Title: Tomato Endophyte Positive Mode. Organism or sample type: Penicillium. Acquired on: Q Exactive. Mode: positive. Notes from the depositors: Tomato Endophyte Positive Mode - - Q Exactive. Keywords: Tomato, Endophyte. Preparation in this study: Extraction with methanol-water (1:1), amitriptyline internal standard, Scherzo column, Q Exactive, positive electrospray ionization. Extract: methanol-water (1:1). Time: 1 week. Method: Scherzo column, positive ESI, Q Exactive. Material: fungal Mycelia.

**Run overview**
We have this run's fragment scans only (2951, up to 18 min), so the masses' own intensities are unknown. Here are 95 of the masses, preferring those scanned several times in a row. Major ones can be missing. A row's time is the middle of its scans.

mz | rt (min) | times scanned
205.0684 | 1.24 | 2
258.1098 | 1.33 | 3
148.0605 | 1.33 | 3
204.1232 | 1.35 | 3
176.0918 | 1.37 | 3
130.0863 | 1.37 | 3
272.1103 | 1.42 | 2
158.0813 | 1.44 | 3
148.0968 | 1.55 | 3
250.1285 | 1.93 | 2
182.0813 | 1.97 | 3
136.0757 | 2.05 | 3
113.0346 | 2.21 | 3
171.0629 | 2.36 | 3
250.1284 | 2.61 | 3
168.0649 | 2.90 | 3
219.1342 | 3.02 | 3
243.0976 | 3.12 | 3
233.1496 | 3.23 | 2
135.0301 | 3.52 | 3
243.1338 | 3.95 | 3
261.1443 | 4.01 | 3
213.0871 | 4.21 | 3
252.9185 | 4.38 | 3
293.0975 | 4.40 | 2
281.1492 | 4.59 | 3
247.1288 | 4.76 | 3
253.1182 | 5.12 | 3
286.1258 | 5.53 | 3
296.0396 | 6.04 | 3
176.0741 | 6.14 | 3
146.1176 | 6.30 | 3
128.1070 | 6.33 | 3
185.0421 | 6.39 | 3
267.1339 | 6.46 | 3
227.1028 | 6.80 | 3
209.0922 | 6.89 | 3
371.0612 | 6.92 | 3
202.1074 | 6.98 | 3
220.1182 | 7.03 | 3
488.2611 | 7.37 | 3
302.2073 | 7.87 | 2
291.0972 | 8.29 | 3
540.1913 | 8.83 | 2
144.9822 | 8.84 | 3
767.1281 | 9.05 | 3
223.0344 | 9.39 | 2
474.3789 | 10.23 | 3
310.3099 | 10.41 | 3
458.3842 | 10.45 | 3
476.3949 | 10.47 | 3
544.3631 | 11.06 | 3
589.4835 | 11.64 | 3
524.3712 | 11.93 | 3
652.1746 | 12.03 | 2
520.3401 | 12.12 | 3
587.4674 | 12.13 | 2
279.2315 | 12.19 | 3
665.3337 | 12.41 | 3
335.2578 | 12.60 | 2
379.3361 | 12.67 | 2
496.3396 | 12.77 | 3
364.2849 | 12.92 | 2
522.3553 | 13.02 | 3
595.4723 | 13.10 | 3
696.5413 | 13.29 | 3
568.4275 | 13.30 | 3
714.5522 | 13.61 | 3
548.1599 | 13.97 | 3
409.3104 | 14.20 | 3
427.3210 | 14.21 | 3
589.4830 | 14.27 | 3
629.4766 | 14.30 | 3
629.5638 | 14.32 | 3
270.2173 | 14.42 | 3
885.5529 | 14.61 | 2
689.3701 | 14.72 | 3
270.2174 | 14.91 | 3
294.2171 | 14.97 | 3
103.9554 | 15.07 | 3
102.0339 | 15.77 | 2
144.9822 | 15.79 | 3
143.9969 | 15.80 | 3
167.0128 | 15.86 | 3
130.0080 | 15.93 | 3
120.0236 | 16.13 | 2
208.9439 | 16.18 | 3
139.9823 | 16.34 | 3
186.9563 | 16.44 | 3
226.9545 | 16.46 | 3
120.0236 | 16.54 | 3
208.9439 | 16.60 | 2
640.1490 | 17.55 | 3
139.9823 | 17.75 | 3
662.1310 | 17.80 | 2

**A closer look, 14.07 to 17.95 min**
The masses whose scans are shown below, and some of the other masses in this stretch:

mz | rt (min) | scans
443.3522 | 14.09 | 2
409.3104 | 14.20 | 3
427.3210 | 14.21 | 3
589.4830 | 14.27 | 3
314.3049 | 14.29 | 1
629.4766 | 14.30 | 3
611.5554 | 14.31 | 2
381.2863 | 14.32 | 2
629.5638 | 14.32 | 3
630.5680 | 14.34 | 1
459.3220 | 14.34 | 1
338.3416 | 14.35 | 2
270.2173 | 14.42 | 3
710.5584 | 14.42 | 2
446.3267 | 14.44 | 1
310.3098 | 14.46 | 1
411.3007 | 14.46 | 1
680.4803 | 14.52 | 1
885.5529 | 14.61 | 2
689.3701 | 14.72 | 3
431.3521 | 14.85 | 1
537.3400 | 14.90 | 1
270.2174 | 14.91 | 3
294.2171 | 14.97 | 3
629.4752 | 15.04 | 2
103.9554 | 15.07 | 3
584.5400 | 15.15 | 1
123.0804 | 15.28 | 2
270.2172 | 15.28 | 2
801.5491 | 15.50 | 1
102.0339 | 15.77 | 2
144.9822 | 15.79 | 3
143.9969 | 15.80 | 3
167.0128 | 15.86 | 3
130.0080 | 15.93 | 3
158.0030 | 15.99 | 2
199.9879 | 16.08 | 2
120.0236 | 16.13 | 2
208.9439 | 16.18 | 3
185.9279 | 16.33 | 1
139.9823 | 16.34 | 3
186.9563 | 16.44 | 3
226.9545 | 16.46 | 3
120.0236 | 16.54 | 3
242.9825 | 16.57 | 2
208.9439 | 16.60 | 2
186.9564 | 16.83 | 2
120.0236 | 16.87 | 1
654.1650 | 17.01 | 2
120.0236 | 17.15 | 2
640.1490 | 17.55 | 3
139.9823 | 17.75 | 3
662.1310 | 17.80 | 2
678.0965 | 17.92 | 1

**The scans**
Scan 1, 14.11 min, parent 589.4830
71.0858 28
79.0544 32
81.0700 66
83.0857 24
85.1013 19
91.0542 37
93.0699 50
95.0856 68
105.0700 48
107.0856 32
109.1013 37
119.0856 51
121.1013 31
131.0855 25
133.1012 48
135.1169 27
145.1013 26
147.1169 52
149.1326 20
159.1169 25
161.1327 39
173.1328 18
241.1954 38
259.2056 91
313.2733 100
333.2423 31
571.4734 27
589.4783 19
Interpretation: Ion C37H65O5+, likely [M+H]+ of C37H64O5; structure open.
Peaks: 71.0858: C5H11+ | 79.0544: C6H7+ | 81.0700: C6H9+ | 83.0857: C6H11+ | 85.1013: C6H13+ | 91.0542: C7H7+ | 93.0699: C7H9+ | 95.0856: C7H11+ | 105.0700: C8H9+ | 107.0856: C8H11+ | 109.1013: C8H13+ | 119.0856: C9H11+ | 121.1013: C9H13+ | 131.0855: C10H11+ | 133.1012: C10H13+ | 135.1169: C10H15+ | 145.1013: C11H13+ | 147.1169: C11H15+ | 149.1326: C11H17+ | 159.1169: C12H15+ | 161.1327: C12H17+ | 173.1328: C13H17+ | 241.1954: C18H25+ | 259.2056: C18H27O+ | 313.2733: C19H37O3+ | 333.2423: C21H33O3+ | 571.4734: C37H63O4+ loss of H2O | 589.4783: C37H65O5+ (precursor)

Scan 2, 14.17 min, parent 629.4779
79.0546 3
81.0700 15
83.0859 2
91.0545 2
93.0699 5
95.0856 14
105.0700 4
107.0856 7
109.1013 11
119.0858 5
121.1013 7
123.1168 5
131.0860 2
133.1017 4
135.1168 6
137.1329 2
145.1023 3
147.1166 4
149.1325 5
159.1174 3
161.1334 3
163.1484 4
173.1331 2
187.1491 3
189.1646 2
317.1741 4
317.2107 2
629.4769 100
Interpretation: Ion formula probably C37H66NaO6+.
Peaks: 79.0546: C6H7+ | 81.0700: C6H9+ | 83.0859: C6H11+ | 91.0545: C7H7+ | 93.0699: C7H9+ | 95.0856: C7H11+ | 105.0700: C8H9+ | 107.0856: C8H11+ | 109.1013: C8H13+ | 119.0858: C9H11+ | 121.1013: C9H13+ | 123.1168: C9H15+ | 131.0860: C10H11+ | 133.1017: C10H13+ | 135.1168: C10H15+ | 137.1329: C10H17+ | 147.1166: C11H15+ | 149.1325: C11H17+ | 159.1174: C12H15+ | 161.1334: C12H17+ | 163.1484: C12H19+ | 173.1331: C13H17+ | 187.1491: C14H19+ | 189.1646: C14H21+ | 317.1741: C19H25O4+ | 317.2107: C20H29O3+ | 629.4769: C37H66NaO6+ (precursor)

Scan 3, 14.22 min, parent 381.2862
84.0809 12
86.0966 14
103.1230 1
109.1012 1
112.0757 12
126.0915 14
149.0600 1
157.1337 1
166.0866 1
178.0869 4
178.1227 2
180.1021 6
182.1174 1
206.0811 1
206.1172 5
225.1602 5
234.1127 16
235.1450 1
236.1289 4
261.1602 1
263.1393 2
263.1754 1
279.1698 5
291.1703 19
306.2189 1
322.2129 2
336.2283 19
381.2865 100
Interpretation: Losses from the precursor: C2H7N to 336.2283. Small ions: 166.0866 C9H12NO2+, 157.1337 C8H17N2O+, 126.0915 C7H12NO+, 112.0757 C6H10NO+, 109.1012 C8H13+, 86.0966 C5H12N+, 84.0809 C5H10N+. Often a marker: 86.0966 (leucine or isoleucine immonium), 84.0809 (lysine or pipecolate immonium); isomers are possible. Ranked ion formulas (unconfirmed): C20H37N4O3+, score 0.20.

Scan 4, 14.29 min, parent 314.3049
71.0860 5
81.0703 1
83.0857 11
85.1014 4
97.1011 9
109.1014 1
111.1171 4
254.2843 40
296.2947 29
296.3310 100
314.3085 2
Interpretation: Composition C19H40NO2+; not identified further.

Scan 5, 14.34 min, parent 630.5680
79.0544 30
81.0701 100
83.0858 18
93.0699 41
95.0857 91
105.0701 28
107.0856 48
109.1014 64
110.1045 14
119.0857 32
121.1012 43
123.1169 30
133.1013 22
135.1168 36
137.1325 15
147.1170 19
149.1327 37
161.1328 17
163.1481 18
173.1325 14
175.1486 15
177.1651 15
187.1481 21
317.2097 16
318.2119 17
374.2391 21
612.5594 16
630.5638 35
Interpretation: The ion is best explained as C37H76NO6+.
Peaks: 79.0544: C6H7+ | 81.0701: C6H9+ | 83.0858: C6H11+ | 93.0699: C7H9+ | 95.0857: C7H11+ | 105.0701: C8H9+ | 107.0856: C8H11+ | 109.1014: C8H13+ | 119.0857: C9H11+ | 121.1012: C9H13+ | 123.1169: C9H15+ | 133.1013: C10H13+ | 135.1168: C10H15+ | 137.1325: C10H17+ | 147.1170: C11H15+ | 149.1327: C11H17+ | 161.1328: C12H17+ | 163.1481: C12H19+ | 173.1325: C13H17+ | 175.1486: C13H19+ | 187.1481: C14H19+ | 630.5638: C37H76NO6+ (precursor)

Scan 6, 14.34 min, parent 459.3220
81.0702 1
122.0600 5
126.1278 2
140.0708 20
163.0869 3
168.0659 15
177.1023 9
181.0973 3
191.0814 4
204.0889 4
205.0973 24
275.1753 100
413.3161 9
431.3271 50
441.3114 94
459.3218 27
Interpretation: Composition C27H43N2O4+; not identified further.
Peaks: 122.0600: C7H8NO+ | 140.0708: C7H10NO2+ | 168.0659: C8H10NO3+ | 177.1023: C10H13N2O+ | 191.0814: C10H11N2O2+ | 205.0973: C11H13N2O2+ | 275.1753: C16H23N2O2+ | 413.3161: C26H41N2O2+ loss of CH2O2 | 431.3271: C26H43N2O3+ loss of CO | 441.3114: C27H41N2O3+ loss of H2O | 459.3218: C27H43N2O4+ (precursor)

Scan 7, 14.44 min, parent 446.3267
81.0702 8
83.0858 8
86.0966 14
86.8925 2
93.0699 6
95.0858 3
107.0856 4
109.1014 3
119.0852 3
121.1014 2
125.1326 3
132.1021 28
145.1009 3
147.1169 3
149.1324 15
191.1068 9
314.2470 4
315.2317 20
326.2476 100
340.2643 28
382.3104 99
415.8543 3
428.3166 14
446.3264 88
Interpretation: Composition C27H44NO4+; not identified further.
Peaks: 81.0702: C6H9+ | 83.0858: C6H11+ | 86.0966: C5H12N+ | 93.0699: C7H9+ | 107.0856: C8H11+ | 132.1021: C6H14NO2+ | 149.1324: C11H17+ | 191.1068: C12H15O2+ | 314.2470: C21H32NO+ | 315.2317: C21H31O2+ | 326.2476: C22H32NO+ | 340.2643: C23H34NO+ | 382.3104: C26H40NO+ loss of CH2O2 + H2O | 428.3166: C27H42NO3+ loss of H2O | 446.3264: C27H44NO4+ (precursor)

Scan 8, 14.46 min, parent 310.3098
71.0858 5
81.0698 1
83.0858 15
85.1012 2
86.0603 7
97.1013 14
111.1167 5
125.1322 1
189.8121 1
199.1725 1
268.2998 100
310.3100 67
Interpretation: Composition C20H40NO+; not identified further.
Candidates for C20H41NO2 [M+H-H2O]+, with the chance of each: CCCCCCCCCCCCCCCCCC(O)CC(N)=O (in silico) (6%) | something else (94%)
Peaks: 71.0858: C5H11+ | 83.0858: C6H11+ | 86.0603: C4H8NO+ | 97.1013: C7H13+ | 111.1167: C8H15+ | 268.2998: C18H38N+ loss of C2H2O | 310.3100: C20H40NO+ (precursor)

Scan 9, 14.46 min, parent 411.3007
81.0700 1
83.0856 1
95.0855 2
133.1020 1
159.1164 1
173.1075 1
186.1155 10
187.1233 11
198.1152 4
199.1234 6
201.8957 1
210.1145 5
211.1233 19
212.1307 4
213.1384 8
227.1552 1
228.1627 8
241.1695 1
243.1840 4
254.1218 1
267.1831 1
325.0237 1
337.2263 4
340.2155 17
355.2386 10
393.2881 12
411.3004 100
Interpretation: Composition C26H39N2O2+; not identified further.
Peaks: 81.0700: C6H9+ | 83.0856: C6H11+ | 95.0855: C7H11+ | 133.1020: C10H13+ | 159.1164: C12H15+ | 173.1075: C11H13N2+ | 186.1155: C12H14N2+• | 187.1233: C12H15N2+ | 198.1152: C13H14N2+• | 199.1234: C13H15N2+ | 210.1145: C14H14N2+• | 211.1233: C14H15N2+ | 212.1307: C14H16N2+• | 213.1384: C14H17N2+ | 227.1552: C15H19N2+ | 228.1627: C15H20N2+• | 241.1695: C16H21N2+ | 340.2155: C21H28N2O2+• | 355.2386: C22H31N2O2+ loss of C4H8 | 411.3004: C26H39N2O2+ (precursor)

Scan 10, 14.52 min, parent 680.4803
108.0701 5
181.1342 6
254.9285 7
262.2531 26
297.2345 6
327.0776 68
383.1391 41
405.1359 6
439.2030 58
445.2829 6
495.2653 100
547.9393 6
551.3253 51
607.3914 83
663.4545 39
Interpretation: Composition C42H67NO4P+; not identified further.
Peaks: 262.2531: C18H32N+ | 327.0776: C18H16O4P+ | 439.2030: C26H32O4P+ | 495.2653: C30H40O4P+ | 607.3914: C38H56O4P+ loss of C4H11N | 663.4545: C42H64O4P+ loss of NH3

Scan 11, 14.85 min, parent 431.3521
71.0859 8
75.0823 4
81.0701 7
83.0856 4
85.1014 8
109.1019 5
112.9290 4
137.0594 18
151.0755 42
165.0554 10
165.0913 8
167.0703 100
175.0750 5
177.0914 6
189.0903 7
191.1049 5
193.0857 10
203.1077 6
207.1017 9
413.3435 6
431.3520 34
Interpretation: Composition C28H47O3+; not identified further.
Peaks: 71.0859: C5H11+ | 81.0701: C6H9+ | 83.0856: C6H11+ | 85.1014: C6H13+ | 109.1019: C8H13+ | 137.0594: C8H9O2+ | 151.0755: C9H11O2+ | 165.0554: C9H9O3+ | 165.0913: C10H13O2+ | 167.0703: C9H11O3+ | 175.0750: C11H11O2+ | 177.0914: C11H13O2+ | 189.0903: C12H13O2+ | 193.0857: C11H13O3+ | 203.1077: C13H15O2+ | 207.1017: C12H15O3+ | 431.3520: C28H47O3+ (precursor)

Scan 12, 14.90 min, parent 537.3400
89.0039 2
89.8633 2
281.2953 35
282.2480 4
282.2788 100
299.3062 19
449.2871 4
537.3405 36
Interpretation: No confident match or formula.

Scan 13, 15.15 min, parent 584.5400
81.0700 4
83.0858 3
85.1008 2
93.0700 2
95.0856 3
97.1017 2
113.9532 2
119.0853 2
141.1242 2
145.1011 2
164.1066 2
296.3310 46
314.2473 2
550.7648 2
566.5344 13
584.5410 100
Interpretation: Ion formula probably C39H70NO2+.
Peaks: 81.0700: C6H9+ | 83.0858: C6H11+ | 93.0700: C7H9+ | 95.0856: C7H11+ | 119.0853: C9H11+ | 145.1011: C11H13+ | 164.1066: C10H14NO+ | 296.3310: C20H42N+ | 314.2473: C21H32NO+ | 584.5410: C39H70NO2+ (precursor)

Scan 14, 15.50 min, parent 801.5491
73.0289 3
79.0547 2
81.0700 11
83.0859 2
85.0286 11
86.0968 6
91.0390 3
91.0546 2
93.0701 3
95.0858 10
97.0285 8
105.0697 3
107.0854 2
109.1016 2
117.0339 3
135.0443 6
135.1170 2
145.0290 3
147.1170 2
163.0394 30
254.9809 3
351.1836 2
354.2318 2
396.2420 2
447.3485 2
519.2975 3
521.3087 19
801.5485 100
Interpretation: Small ions: 147.1170 C11H15+, 135.1170 C10H15+, 109.1016 C8H13+, 107.0854 C8H11+, 105.0697 C8H9+, 97.0285 C5H5O2+, 95.0858 C7H11+, 93.0701 C7H9+, 91.0546 C7H7+, 91.0390 C3H7O3+, 86.0968 C5H12N+, 85.0286 C4H5O2+, 83.0859 C6H11+, 81.0700 C6H9+, 79.0547 C6H7+, 73.0289 C3H5O2+. Often a marker: 86.0968 (leucine or isoleucine immonium); isomers are possible.

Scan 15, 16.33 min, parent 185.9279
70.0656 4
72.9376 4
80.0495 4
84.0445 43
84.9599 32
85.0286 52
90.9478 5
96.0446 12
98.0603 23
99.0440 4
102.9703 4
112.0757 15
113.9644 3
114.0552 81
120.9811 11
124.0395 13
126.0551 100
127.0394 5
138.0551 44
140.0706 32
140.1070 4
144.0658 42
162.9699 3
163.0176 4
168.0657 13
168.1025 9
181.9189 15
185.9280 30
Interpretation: No confident match or formula.

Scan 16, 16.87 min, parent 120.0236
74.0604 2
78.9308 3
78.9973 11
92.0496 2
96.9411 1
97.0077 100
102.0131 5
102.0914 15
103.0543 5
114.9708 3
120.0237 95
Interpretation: No annotation.

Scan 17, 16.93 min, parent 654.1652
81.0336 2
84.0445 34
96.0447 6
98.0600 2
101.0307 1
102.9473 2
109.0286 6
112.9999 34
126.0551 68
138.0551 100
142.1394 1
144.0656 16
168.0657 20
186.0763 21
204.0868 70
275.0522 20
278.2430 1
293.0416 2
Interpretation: Small ions: 168.0657 C8H10NO3+, 144.0656 C6H10NO3+, 138.0551 C7H8NO2+, 126.0551 C6H8NO2+, 109.0286 C6H5O2+, 96.0447 C5H6NO+, 84.0445 C4H6NO+. Often a marker: 84.0445 (glutamate or glutamine fragment); isomers are possible. Ranked ion formulas (unconfirmed): C21H37NO20P+, score 0.17.

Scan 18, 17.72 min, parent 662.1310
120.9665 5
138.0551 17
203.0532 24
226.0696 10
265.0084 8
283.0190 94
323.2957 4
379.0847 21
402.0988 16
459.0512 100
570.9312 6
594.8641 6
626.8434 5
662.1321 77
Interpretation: Ion C20H34NNaO20P+, likely [M+Na]+ of C20H34NO20P; structure open. Class: Organooxygen compounds.
Peaks: 138.0551: C7H8NO2+ | 203.0532: C6H12NaO6+ | 226.0696: C8H13NNaO5+ | 265.0084: C6H11NaO8P+ | 283.0190: C6H13NaO9P+ | 379.0847: C12H20NaO12+ | 459.0512: C12H21NaO15P+ | 662.1321: C20H34NNaO20P+ (precursor)

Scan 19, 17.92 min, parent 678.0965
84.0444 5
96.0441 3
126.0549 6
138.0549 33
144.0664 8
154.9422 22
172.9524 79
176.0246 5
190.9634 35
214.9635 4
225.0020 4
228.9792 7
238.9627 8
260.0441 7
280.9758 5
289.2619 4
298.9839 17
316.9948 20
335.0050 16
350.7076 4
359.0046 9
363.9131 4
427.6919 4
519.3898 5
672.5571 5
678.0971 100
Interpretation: Small ions: 138.0549 C7H8NO2+, 126.0549 C6H8NO2+, 84.0444 C4H6NO+.

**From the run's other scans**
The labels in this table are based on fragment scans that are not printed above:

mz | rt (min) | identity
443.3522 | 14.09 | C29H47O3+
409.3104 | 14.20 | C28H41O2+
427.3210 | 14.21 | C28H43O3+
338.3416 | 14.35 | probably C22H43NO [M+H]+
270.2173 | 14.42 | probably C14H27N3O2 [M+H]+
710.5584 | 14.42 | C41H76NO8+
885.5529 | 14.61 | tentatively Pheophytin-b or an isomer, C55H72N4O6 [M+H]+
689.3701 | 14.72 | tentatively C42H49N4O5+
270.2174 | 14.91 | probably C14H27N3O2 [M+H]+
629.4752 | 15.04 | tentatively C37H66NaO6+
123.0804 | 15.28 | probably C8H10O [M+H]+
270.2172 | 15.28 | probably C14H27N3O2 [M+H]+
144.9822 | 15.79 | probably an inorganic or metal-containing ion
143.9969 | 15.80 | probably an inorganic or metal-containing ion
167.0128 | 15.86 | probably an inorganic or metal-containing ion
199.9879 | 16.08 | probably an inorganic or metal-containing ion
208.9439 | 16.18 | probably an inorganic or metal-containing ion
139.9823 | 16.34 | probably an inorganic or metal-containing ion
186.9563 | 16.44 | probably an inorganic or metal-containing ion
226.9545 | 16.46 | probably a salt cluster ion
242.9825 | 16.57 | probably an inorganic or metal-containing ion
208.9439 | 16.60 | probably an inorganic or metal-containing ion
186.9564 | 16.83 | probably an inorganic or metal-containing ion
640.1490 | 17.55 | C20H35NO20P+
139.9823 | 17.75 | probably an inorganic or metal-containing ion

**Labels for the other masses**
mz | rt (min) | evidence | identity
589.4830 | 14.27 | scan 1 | probably C37H64O5 [M+H]+
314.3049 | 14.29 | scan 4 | probably C19H40NO2+
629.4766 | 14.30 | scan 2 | tentatively C37H66NaO6+
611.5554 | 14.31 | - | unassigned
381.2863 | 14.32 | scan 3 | unassigned
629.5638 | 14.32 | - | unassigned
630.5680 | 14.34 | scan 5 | C37H76NO6+
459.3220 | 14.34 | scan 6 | C27H43N2O4+
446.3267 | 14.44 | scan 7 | C27H44NO4+
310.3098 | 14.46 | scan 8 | C20H40NO+
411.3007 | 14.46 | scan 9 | C26H39N2O2+
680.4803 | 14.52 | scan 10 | C42H67NO4P+
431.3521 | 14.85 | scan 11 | C28H47O3+
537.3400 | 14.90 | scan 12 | unassigned
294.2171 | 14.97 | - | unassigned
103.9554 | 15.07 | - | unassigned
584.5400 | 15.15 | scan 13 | tentatively C39H70NO2+
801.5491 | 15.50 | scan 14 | unassigned
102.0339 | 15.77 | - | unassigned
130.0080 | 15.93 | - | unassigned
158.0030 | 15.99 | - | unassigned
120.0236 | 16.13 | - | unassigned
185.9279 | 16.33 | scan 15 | unassigned
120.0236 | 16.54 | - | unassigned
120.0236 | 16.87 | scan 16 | unassigned
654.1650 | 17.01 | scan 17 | unassigned
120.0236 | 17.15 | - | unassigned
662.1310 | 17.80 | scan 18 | probably C20H34NO20P [M+Na]+
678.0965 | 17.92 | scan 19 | unassigned